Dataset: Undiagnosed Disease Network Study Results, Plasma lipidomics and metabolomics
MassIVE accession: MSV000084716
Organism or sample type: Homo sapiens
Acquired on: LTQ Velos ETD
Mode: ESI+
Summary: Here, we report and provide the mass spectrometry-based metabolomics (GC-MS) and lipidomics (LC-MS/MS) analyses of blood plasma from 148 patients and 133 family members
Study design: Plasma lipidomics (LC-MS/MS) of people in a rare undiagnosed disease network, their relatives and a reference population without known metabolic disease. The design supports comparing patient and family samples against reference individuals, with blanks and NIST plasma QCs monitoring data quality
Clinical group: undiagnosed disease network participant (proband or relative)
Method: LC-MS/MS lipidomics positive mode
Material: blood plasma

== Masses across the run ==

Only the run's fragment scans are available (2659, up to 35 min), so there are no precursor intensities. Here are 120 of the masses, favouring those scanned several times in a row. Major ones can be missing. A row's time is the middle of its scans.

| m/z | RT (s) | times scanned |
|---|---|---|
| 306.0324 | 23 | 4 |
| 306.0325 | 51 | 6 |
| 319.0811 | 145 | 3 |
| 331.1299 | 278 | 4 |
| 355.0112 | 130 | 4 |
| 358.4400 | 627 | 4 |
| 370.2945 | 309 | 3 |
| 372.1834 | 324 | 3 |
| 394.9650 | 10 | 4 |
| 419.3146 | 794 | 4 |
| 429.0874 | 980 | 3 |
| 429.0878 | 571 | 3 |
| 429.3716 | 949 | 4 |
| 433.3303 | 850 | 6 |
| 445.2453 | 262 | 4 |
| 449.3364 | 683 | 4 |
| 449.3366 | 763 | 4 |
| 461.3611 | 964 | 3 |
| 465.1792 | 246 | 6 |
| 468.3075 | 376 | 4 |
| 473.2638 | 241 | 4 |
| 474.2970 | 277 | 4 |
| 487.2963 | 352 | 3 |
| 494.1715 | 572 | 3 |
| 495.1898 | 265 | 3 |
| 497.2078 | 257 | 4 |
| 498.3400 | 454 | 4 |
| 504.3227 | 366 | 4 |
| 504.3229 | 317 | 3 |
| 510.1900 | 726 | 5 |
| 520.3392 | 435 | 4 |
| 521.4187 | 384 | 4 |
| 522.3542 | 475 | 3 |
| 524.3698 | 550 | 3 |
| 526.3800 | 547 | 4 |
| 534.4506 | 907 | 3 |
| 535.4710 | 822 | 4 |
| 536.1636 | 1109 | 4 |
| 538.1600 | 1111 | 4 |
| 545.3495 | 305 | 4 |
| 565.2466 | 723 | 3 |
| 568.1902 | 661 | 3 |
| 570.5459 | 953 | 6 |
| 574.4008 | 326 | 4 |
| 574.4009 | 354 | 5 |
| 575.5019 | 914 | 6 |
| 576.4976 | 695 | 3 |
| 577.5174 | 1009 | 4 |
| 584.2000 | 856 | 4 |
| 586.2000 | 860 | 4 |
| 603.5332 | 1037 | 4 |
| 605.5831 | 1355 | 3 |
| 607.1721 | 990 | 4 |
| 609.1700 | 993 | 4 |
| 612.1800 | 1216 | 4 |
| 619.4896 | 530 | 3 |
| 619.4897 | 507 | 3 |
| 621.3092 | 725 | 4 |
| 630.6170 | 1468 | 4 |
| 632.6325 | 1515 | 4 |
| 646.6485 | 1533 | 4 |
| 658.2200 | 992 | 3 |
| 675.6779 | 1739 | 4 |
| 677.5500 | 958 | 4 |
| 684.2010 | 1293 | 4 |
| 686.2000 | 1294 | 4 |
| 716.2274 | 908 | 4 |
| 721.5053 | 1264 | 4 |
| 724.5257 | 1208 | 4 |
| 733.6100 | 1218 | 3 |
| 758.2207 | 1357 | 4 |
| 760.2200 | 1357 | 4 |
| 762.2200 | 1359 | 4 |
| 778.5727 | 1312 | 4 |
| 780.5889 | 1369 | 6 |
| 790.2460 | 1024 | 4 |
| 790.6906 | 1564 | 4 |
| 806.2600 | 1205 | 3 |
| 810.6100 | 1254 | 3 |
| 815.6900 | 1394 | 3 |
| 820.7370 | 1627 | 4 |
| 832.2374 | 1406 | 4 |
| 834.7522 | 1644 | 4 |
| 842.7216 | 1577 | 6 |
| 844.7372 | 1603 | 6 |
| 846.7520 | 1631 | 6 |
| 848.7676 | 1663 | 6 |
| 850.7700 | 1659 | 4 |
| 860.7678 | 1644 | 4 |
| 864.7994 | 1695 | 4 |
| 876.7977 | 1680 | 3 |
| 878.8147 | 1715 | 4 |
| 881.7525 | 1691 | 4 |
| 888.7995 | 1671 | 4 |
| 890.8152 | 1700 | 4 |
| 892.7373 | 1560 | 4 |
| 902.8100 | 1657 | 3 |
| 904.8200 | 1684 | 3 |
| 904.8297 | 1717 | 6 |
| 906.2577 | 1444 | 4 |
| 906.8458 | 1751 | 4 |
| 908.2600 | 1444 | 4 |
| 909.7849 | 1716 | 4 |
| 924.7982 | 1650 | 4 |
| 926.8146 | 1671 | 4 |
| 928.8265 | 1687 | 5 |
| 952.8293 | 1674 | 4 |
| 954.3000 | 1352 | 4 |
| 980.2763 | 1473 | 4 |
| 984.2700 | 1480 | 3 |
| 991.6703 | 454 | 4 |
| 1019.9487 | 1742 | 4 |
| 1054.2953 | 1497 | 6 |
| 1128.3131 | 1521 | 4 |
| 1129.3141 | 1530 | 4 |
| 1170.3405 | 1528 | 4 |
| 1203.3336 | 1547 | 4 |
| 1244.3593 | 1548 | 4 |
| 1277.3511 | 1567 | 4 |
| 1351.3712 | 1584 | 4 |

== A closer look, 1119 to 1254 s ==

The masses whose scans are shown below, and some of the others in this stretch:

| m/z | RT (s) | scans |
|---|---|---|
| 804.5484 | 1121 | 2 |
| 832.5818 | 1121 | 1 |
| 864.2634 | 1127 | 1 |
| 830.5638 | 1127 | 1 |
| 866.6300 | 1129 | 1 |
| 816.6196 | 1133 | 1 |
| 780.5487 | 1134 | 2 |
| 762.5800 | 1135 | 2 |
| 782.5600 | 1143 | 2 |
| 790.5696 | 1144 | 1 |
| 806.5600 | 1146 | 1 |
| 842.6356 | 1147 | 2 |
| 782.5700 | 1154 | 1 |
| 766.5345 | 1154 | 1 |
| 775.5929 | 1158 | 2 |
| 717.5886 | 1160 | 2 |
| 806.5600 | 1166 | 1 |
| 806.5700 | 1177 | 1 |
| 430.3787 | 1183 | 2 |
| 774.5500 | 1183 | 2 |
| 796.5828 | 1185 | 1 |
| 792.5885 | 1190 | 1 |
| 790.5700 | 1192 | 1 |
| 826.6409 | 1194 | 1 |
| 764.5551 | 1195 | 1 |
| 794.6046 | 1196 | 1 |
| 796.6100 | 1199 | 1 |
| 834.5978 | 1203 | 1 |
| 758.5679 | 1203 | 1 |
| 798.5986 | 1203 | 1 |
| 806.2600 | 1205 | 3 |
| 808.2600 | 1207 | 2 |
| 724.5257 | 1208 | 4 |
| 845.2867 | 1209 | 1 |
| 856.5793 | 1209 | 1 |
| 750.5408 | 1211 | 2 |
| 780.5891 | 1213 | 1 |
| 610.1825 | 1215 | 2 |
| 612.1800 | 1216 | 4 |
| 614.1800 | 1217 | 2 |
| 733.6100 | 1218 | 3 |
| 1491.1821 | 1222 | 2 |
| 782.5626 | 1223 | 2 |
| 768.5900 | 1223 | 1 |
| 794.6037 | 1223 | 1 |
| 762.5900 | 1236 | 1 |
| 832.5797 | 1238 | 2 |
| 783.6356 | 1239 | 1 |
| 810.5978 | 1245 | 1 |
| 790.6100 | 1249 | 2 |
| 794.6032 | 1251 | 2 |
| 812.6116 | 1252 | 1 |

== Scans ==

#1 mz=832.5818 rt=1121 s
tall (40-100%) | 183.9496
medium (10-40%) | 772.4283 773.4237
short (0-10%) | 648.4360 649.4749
Ion formula probably C48H83NO8P+. This scan alone may not settle the call. Much of the strong signal is not assigned to this ion.

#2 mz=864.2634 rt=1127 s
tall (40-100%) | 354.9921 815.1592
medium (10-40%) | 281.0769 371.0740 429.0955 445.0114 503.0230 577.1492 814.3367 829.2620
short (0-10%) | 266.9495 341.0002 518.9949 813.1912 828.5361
Reads as siloxane background ion. This scan alone may not settle the call.

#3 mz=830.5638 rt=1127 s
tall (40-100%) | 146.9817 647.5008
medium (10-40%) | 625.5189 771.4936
Likely formula C46H82NO8P ([M+Na]+, ion C46H82NNaO8P+). Likely class: Glycerophospholipids.
Assigned peaks: 771.4936 C43H73NaO8P+ loss of C3H9N; 625.5189 C41H69O4+; 146.9817 C2H5NaO4P+

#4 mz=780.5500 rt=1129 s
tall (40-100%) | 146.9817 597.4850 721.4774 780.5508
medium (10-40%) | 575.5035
Likely formula C42H80NO8P ([M+Na]+, ion C42H80NNaO8P+). Likely class: Glycerophospholipids.
Assigned peaks: 780.5508 precursor; 721.4774 C39H71NaO8P+ loss of C3H9N; 575.5035 C37H67O4+; 146.9817 C2H5NaO4P+

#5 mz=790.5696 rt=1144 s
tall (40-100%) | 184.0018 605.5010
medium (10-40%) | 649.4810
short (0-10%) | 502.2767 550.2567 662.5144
Ion formula probably C46H81NO7P+. This scan alone may not settle the call.

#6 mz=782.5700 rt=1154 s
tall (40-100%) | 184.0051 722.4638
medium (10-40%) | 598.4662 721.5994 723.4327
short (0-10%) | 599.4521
Ion formula probably C44H81NO8P+. This scan alone may not settle the call. Much of the strong signal is not assigned to this ion.

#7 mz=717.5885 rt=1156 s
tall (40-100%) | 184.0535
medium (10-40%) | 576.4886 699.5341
The ion is C40H82N2O6P+. This scan alone may not settle the call.

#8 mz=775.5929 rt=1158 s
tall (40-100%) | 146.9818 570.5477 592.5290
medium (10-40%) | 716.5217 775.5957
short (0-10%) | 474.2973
Ion formula probably C42H84N2O8P+. Likely class: Glycerophospholipids. This scan alone may not settle the call.
Assigned peaks: 775.5957 precursor; 716.5217 C39H75NO8P+ loss of C3H9N; 592.5290 C37H70NO4+; 474.2973 C24H45NO6P+

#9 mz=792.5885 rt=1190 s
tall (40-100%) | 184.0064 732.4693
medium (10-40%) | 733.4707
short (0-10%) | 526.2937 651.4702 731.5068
Ion formula probably C46H83NO7P+. Much of the strong signal is not assigned to this ion.

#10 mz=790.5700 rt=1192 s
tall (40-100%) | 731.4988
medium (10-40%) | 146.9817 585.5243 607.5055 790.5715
Likely formula C44H82NO7P ([M+Na]+, ion C44H82NNaO7P+). Likely class: Glycerophospholipids.
Assigned peaks: 790.5715 precursor; 731.4988 C41H73NaO7P+ loss of C3H9N; 585.5243 C39H69O3+; 146.9817 C2H5NaO4P+

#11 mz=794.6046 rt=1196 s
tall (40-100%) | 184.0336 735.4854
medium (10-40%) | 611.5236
The ion is C46H85NO7P+. This scan alone may not settle the call. Much of the strong signal is not assigned to this ion.

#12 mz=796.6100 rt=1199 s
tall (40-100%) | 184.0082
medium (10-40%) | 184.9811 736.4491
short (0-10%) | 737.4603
Ion formula probably C46H85NO7P+. The selected precursor is its M+2 isotope peak.

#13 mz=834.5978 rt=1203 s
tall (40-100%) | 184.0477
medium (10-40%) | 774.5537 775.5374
Ion formula probably C48H85NO8P+. This scan alone may not settle the call.

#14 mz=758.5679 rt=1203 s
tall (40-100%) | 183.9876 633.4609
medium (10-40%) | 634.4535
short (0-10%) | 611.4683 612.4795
Ion formula probably C42H81NO8P+.

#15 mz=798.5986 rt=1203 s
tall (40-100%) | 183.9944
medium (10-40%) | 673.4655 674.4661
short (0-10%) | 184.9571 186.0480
Ion formula probably C45H85NO8P+.
Assigned peaks: 673.4655 C36H68NO8P+•

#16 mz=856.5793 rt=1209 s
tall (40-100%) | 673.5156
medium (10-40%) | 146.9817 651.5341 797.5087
A weak lead: PC 40:6, C48H84NO8P, [M+Na]+.
Assigned peaks: 797.5087 C45H75NaO8P+ loss of C3H9N; 651.5341 C43H71O4+; 146.9817 C2H5NaO4P+

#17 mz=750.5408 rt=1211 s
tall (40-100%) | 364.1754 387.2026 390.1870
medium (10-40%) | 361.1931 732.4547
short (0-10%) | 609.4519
Ion formula probably C43H77NO7P+. This scan alone may not settle the call.

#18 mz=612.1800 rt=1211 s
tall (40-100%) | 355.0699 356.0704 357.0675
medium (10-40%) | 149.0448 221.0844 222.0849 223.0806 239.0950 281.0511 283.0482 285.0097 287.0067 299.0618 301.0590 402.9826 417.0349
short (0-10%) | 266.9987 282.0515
Fragments with one fitting formula: 149.0448 C5H9O5+.

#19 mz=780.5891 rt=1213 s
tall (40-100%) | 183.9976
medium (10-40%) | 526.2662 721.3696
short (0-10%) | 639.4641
Ion formula probably C45H83NO7P+. This scan alone may not settle the call. Much of the strong signal is not assigned to this ion.

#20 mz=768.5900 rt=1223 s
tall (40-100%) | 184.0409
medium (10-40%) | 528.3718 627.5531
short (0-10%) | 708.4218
Ion formula probably C44H83NO7P+. This scan alone may not settle the call.

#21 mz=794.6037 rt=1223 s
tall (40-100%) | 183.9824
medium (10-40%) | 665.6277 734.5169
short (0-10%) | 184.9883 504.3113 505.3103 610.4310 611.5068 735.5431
The ion is C46H85NO7P+. This scan alone may not settle the call. Much of the strong signal is not assigned to this ion.

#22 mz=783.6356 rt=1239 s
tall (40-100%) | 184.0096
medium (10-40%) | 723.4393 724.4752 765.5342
The ion is C45H88N2O6P+. This scan alone may not settle the call. Much of the strong signal is not assigned to this ion.

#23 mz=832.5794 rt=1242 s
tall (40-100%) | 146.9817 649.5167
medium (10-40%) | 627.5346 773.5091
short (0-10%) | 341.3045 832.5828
A weak lead: PC 38:4, C46H84NO8P, [M+Na]+.
Assigned peaks: 832.5828 precursor; 773.5091 C43H75NaO8P+ loss of C3H9N; 627.5346 C41H71O4+; 341.3045 C21H41O3+; 146.9817 C2H5NaO4P+

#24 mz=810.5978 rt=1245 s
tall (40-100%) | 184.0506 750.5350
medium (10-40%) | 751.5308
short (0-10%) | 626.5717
Ion formula probably C46H85NO8P+. This scan alone may not settle the call.

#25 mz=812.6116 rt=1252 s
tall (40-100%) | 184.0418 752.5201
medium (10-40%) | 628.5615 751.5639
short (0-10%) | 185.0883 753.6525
Ion formula probably C44H88NNaO8P+. Likely class: Glycerophospholipids. This scan alone may not settle the call.
Assigned peaks: 628.5615 C39H75NNaO3+

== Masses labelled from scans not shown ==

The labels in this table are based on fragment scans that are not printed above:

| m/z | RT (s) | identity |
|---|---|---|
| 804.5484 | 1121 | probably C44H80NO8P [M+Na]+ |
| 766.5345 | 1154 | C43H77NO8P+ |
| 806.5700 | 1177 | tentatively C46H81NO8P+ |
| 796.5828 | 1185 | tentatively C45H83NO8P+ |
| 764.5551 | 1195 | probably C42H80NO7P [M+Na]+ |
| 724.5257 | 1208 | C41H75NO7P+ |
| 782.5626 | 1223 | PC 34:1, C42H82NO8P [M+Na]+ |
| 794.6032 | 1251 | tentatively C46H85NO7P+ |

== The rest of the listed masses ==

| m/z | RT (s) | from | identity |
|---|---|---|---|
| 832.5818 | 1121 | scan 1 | tentatively C48H83NO8P+ (the spectrum may be mixed) |
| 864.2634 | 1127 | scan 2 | probably a siloxane background ion |
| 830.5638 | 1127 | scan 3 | probably C46H82NO8P [M+Na]+ |
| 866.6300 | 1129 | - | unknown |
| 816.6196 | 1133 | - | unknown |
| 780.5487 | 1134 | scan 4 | probably C42H80NO8P [M+Na]+ |
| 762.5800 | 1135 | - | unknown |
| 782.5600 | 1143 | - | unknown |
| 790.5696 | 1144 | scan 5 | tentatively C46H81NO7P+ |
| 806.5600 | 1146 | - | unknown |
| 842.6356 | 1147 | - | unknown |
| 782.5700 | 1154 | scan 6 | tentatively C44H81NO8P+ (the spectrum may be mixed) |
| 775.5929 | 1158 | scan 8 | tentatively C42H84N2O8P+ |
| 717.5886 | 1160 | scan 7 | probably C40H82N2O6P+ |
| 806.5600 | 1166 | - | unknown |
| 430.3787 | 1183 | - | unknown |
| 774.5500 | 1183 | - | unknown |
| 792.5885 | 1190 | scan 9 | tentatively C46H83NO7P+ (the spectrum may be mixed) |
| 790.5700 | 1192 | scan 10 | probably C44H82NO7P [M+Na]+ |
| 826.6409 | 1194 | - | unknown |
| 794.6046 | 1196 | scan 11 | probably C46H85NO7P+ (the spectrum may be mixed) |
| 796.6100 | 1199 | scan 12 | perhaps an isotope peak of C46H85NO7P+ |
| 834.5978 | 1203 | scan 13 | tentatively C48H85NO8P+ |
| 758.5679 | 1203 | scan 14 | tentatively C42H81NO8P+ |
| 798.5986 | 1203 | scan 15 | tentatively C45H85NO8P+ |
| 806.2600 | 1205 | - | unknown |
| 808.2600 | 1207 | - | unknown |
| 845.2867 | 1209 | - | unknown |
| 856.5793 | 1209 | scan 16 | tentatively PC 40:6, C48H84NO8P [M+Na]+ |
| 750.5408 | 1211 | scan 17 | tentatively C43H77NO7P+ |
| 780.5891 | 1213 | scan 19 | tentatively C45H83NO7P+ (the spectrum may be mixed) |
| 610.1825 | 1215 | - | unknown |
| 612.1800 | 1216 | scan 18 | unknown |
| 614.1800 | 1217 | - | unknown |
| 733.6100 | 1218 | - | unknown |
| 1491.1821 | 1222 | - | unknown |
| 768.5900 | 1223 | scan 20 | tentatively C44H83NO7P+ |
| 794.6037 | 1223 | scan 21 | probably C46H85NO7P+ (the spectrum may be mixed) |
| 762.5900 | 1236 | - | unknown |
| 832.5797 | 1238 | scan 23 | tentatively PC 38:4, C46H84NO8P [M+Na]+ |
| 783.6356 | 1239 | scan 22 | probably C45H88N2O6P+ (the spectrum may be mixed) |
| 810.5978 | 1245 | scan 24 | tentatively C46H85NO8P+ |
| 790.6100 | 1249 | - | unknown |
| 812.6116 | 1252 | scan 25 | tentatively C44H88NNaO8P+ |